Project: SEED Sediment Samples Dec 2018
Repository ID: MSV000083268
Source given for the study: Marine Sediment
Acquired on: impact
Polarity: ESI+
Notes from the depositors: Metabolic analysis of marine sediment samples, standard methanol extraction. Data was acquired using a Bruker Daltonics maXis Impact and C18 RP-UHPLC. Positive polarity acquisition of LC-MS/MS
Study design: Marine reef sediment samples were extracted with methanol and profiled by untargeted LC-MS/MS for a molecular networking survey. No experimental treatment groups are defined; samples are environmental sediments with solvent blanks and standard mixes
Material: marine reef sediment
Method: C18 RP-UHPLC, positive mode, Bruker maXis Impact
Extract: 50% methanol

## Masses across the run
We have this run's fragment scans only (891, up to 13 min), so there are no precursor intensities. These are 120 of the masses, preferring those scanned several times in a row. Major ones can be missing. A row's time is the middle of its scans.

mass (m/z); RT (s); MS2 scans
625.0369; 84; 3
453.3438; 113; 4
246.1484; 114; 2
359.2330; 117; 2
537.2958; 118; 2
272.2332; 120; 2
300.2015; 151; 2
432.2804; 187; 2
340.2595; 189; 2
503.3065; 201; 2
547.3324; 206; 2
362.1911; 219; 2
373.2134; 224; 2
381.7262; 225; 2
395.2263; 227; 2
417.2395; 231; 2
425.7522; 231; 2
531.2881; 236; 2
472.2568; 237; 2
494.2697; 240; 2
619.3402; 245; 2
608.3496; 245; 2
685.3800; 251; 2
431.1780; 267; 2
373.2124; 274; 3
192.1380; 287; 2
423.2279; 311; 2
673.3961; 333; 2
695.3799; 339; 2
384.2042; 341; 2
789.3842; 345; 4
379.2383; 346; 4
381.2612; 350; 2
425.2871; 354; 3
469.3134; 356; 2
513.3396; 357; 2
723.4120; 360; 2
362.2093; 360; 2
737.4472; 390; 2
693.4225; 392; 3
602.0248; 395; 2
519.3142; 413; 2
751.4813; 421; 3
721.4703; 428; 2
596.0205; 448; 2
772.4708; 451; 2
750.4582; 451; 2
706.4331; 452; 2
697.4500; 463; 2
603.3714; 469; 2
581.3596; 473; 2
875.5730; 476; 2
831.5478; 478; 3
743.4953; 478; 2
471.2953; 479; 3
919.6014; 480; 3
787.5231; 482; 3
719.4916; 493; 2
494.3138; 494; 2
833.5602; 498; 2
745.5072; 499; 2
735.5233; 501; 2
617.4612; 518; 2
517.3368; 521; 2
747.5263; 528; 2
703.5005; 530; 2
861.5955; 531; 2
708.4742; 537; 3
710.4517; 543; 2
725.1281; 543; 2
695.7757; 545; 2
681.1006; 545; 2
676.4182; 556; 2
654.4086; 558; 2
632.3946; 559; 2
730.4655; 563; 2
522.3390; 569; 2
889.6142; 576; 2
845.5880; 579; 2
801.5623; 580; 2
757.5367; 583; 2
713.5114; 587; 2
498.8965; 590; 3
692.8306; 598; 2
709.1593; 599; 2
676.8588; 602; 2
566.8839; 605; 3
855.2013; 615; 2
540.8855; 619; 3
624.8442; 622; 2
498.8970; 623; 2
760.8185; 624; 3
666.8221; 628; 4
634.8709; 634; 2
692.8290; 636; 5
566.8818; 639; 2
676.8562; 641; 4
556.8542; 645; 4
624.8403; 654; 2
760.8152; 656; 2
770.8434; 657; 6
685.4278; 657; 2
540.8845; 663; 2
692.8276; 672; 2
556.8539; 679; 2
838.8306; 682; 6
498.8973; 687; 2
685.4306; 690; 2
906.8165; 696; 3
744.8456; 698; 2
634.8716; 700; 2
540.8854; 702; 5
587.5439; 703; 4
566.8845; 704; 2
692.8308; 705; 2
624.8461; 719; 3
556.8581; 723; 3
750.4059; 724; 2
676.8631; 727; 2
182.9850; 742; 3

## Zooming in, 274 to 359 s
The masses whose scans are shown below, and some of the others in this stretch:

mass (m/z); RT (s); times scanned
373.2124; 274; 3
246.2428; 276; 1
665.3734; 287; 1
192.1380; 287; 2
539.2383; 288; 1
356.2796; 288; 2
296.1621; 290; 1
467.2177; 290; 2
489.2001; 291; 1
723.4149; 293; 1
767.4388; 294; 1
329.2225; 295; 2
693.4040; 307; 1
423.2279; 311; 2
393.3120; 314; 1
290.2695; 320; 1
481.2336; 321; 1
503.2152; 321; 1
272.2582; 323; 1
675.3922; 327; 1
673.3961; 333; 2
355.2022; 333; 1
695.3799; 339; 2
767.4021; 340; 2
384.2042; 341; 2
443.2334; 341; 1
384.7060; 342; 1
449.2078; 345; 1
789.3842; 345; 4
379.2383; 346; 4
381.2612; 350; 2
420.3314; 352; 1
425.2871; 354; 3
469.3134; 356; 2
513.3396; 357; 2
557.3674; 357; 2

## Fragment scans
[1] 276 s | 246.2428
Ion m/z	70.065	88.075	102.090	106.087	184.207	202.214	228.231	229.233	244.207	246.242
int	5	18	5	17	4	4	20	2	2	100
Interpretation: Ion formula C14H32NO2+; adduct and structure open. This scan alone may not settle the call.

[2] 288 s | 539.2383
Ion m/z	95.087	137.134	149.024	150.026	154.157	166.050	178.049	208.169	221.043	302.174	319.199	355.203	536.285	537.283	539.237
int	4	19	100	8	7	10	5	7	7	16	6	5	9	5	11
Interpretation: C29H35N2O8+; most likely C29H34N2O8 as [M+H]+. No structure assigned.
Assigned peaks: 539.237 C29H35N2O8+ (precursor) | 302.174 C18H24NO3+ | 221.043 C11H9O5+ | 208.169 C13H22NO+ | 178.049 C9H8NO3+ | 166.050 C8H8NO3+ | 149.024 C8H5O3+

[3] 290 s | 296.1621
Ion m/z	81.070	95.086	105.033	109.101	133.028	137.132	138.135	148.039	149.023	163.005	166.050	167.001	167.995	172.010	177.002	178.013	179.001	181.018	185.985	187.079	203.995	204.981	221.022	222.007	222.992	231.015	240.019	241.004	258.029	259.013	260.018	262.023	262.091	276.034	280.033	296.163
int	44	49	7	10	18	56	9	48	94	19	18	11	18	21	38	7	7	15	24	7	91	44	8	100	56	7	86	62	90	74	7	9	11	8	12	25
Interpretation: Small ions: 109.101 C8H13+, 95.086 C7H11+, 81.070 C6H9+.

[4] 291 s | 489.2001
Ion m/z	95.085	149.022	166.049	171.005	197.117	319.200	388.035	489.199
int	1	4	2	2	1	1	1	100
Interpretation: Tentative composition C26H30N2NaO6+. This scan alone may not settle the call.
Assigned peaks: 489.199 C26H30N2NaO6+ (precursor) | 319.200 C18H27N2O3+ | 197.117 C11H17O3+ | 166.049 C8H8NO3+ | 149.022 C8H5O3+ | 95.085 C7H11+

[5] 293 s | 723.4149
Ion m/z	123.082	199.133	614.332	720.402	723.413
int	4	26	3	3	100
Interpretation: Tentative composition C35H63O15+. This scan alone may not settle the call.
Assigned peaks: 723.413 C35H63O15+ (precursor) | 199.133 C11H19O3+

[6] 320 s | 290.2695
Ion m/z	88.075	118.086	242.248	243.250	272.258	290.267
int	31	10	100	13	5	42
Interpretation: Tentative composition C16H36NO3+.
Assigned peaks: 290.267 C16H36NO3+ (precursor) | 272.258 C16H34NO2+ loss of H2O | 242.248 C15H32NO+ loss of CH4O2 | 118.086 C5H12NO2+ | 88.075 C4H10NO+
Chance of each structure for C16H36NO3 [M]+: 0.43 dodecyl-hydroxy-bis(2-hydroxyethyl)azanium, CCCCCCCCCCCC[N+](O)(CCO)CCO | 0.57 something else

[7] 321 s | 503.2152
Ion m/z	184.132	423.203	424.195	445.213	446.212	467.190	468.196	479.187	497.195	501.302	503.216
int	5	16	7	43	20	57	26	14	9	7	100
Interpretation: Ion formula C27H32N2NaO6+; adduct and structure open. Another ion of the same compound would help confirm this.

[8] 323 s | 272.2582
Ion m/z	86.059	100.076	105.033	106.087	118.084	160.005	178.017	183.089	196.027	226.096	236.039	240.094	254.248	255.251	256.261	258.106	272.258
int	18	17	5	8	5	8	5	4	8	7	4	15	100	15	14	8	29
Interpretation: Tentative composition C16H34NO2+. This scan alone may not settle the call.
Assigned peaks: 272.258 C16H34NO2+ (precursor) | 254.248 C16H32NO+ loss of H2O | 106.087 C4H12NO2+ | 100.076 C5H10NO+ | 86.059 C4H8NO+

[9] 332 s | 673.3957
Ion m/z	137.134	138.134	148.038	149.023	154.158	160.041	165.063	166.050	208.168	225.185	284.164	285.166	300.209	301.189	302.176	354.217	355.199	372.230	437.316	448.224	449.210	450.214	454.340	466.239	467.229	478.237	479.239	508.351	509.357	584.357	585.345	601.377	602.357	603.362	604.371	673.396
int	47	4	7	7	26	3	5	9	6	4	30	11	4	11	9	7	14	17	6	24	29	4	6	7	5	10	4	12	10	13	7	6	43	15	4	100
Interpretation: Tentative composition C39H53N4O6+.
Assigned peaks: 673.396 C39H53N4O6+ (precursor) | 602.357 C36H48N3O5+ loss of C3H5NO | 601.377 C38H51NO5+• | 585.345 C37H47NO5+• | 584.357 C32H48N4O6+• | 508.351 C31H46N3O3+ | 467.229 C25H31N4O5+ | 466.239 C31H32NO3+ | 454.340 C25H46N2O5+• | 448.224 C26H30N3O4+ | 437.316 C28H41N2O2+ | 355.199 C18H29NO6+• | 354.217 C21H28N3O2+ | 302.176 C18H24NO3+ | 284.164 C18H22NO2+ | 225.185 C14H25O2+ | 208.168 C11H20N4+• | 166.050 C8H8NO3+ | 154.158 C10H20N+ | 149.023 C8H5O3+ | 148.038 C6H4N4O+•

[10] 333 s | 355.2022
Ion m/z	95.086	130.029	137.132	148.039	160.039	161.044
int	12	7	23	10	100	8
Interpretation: Tentative composition C21H27N2O3+.
Assigned peaks: 160.039 C9H6NO2+ | 148.039 C8H6NO2+ | 137.132 C10H17+ | 95.086 C7H11+

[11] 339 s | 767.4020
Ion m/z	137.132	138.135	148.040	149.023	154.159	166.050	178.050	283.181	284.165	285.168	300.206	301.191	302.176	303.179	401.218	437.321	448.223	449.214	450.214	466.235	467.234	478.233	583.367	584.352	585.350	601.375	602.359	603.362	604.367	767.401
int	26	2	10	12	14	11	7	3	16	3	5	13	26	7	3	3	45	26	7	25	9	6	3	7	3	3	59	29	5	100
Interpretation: C44H55N4O8+; most likely C44H54N4O8 as [M+H]+. No structure assigned.
Assigned peaks: 767.401 C44H55N4O8+ (precursor) | 602.359 C36H48N3O5+ | 584.352 C41H46NO2+ | 478.233 C27H32N3O5+ | 467.234 C33H29N3+• | 450.214 C26H30N2O5+• | 449.214 C22H31N3O7+• | 448.223 C26H30N3O4+ | 301.191 C18H25N2O2+ | 300.206 C18H26N3O+ | 284.165 C18H22NO2+ | 178.050 C9H8NO3+ | 166.050 C8H8NO3+ | 154.159 C10H20N+ | 149.023 C8H5O3+ | 148.040 C8H6NO2+ | 137.132 C10H17+

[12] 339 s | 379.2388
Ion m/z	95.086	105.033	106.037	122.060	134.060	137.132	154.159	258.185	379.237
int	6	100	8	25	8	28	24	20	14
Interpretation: Tentatively N-[(5-benzamido-1,3,3-trimethylcyclohexyl)methyl]benzamide, CC1(C)CC(NC(=O)c2ccccc2)CC(C)(CNC(=O)c2ccccc2)C1 (C24H30N2O2, [M+H]+). Class: Benzene and substituted derivatives.
Assigned peaks: 379.237 C24H31N2O2+ (precursor) | 258.185 C17H24NO+ | 154.159 C10H20N+ | 137.132 C10H17+ | 134.060 C8H8NO+ | 122.060 C7H8NO+ | 105.033 C7H5O+ | 95.086 C7H11+
Chance of each structure for C24H30N2O2 [M+H]+: 0.65 N-[(5-benzamido-1,3,3-trimethylcyclohexyl)methyl]benzamide, CC1(C)CC(NC(=O)c2ccccc2)CC(C)(CNC(=O)c2ccccc2)C1 | 0.04 N-[4-(2-benzamidopropan-2-yl)-1-methylcyclohexyl]benzamide, CC1(NC(=O)c2ccccc2)CCC(C(C)(C)NC(=O)c2ccccc2)CC1 | 0.31 something else

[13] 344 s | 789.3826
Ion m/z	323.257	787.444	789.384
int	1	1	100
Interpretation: C44H54N4NaO8+; most likely C44H54N4O8 as [M+Na]+. No structure assigned. Another ion of the same compound would help confirm this.
Assigned peaks: 789.384 C44H54N4NaO8+ (precursor) | 323.257 C20H35O3+

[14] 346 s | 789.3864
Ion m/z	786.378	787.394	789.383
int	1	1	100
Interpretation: Tentative composition C44H54N4NaO8+. Another ion of the same compound would help confirm this.

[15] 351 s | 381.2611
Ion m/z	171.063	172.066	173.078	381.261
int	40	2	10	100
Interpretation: Tentative composition C20H38NaO5+.
Assigned peaks: 381.261 C20H38NaO5+ (precursor) | 173.078 C6H14NaO4+ | 171.063 C6H12NaO4+

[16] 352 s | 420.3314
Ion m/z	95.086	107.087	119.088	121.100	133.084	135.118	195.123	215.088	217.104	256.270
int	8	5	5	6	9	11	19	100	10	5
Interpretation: Tentative composition C22H46NO6+. This scan alone may not settle the call. Much of the strong signal is not assigned to this ion.

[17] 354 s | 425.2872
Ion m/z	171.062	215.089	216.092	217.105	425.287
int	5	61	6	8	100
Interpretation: C22H42NaO6+; most likely C22H42O6 as [M+Na]+. No structure assigned.
Assigned peaks: 425.287 C22H42NaO6+ (precursor) | 217.105 C8H18NaO5+ | 215.089 C8H16NaO5+ | 171.062 C6H12NaO4+

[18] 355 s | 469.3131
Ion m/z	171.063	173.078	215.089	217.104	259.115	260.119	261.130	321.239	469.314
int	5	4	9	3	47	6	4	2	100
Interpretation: Tentative formulas, best first: C24H46NaO7+, score 0.26.

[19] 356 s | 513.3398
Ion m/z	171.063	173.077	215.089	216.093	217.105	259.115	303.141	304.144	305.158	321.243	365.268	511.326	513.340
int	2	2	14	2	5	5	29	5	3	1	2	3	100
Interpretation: C26H50NaO8+; most likely C26H50O8 as [M+Na]+. No structure assigned.
Assigned peaks: 513.340 C26H50NaO8+ (precursor) | 305.158 C14H25O7+ | 303.141 C12H24NaO7+ | 259.115 C10H20NaO6+ | 217.105 C8H18NaO5+ | 215.089 C8H16NaO5+ | 173.077 C6H14NaO4+ | 171.063 C6H12NaO4+

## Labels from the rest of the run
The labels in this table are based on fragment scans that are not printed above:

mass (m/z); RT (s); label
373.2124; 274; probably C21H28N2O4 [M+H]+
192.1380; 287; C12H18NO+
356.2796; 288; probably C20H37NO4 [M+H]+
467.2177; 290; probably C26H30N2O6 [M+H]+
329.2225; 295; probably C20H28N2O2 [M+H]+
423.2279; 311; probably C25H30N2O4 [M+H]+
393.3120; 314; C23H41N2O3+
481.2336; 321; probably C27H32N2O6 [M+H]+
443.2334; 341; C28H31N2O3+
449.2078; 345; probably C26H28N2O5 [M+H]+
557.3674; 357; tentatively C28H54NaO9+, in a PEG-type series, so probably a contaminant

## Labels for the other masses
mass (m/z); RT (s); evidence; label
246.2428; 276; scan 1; probably C14H32NO2+
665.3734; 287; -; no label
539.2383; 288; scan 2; probably C29H34N2O8 [M+H]+
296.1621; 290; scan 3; no label
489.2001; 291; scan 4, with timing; probably [M+Na]+ of the molecule that gives 467.2177 (C26H30N2O6)
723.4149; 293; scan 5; tentatively C35H63O15+
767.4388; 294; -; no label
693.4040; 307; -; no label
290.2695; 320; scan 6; tentatively C16H36NO3+
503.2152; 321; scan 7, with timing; probably [M+Na]+ of the molecule that gives 481.2336 (C27H32N2O6)
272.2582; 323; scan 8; tentatively C16H34NO2+
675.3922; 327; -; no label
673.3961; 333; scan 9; tentatively C39H53N4O6+
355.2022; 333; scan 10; tentatively C21H27N2O3+
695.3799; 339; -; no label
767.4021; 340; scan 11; probably C44H54N4O8 [M+H]+
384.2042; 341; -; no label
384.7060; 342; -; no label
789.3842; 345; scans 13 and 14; probably C44H54N4O8 [M+Na]+
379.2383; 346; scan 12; tentatively N-[(5-benzamido-1,3,3-trimethylcyclohexyl)methyl]benzamide, C24H30N2O2 [M+H]+, usually a lab contaminant
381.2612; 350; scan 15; tentatively C20H38NaO5+, in a PEG-type series, so probably a contaminant
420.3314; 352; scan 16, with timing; probably [M+NH4]+ of the molecule that gives 425.2871 (C22H42O6), in a PEG-type series, so probably a contaminant
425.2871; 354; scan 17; probably C22H42O6 [M+Na]+, in a PEG-type series, so probably a contaminant
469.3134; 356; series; probably an ethoxylated polymer, one of a series with steps of C2H4O
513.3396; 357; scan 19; probably C26H50O8 [M+Na]+, in a PEG-type series, so probably a contaminant

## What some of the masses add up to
- At 290 s, 2 masses probably come from one molecule, C26H30N2O6: 467.2177 [M+H]+ and 489.2001 [M+Na]+.
- At 321 s, 2 masses probably come from one molecule, C27H32N2O6: 481.2336 [M+H]+ and 503.2152 [M+Na]+.
- At 354 s, 2 masses probably come from one molecule, C22H42O6, in a PEG-type series, so probably a contaminant: 425.2871 [M+Na]+ and 420.3314 [M+NH4]+.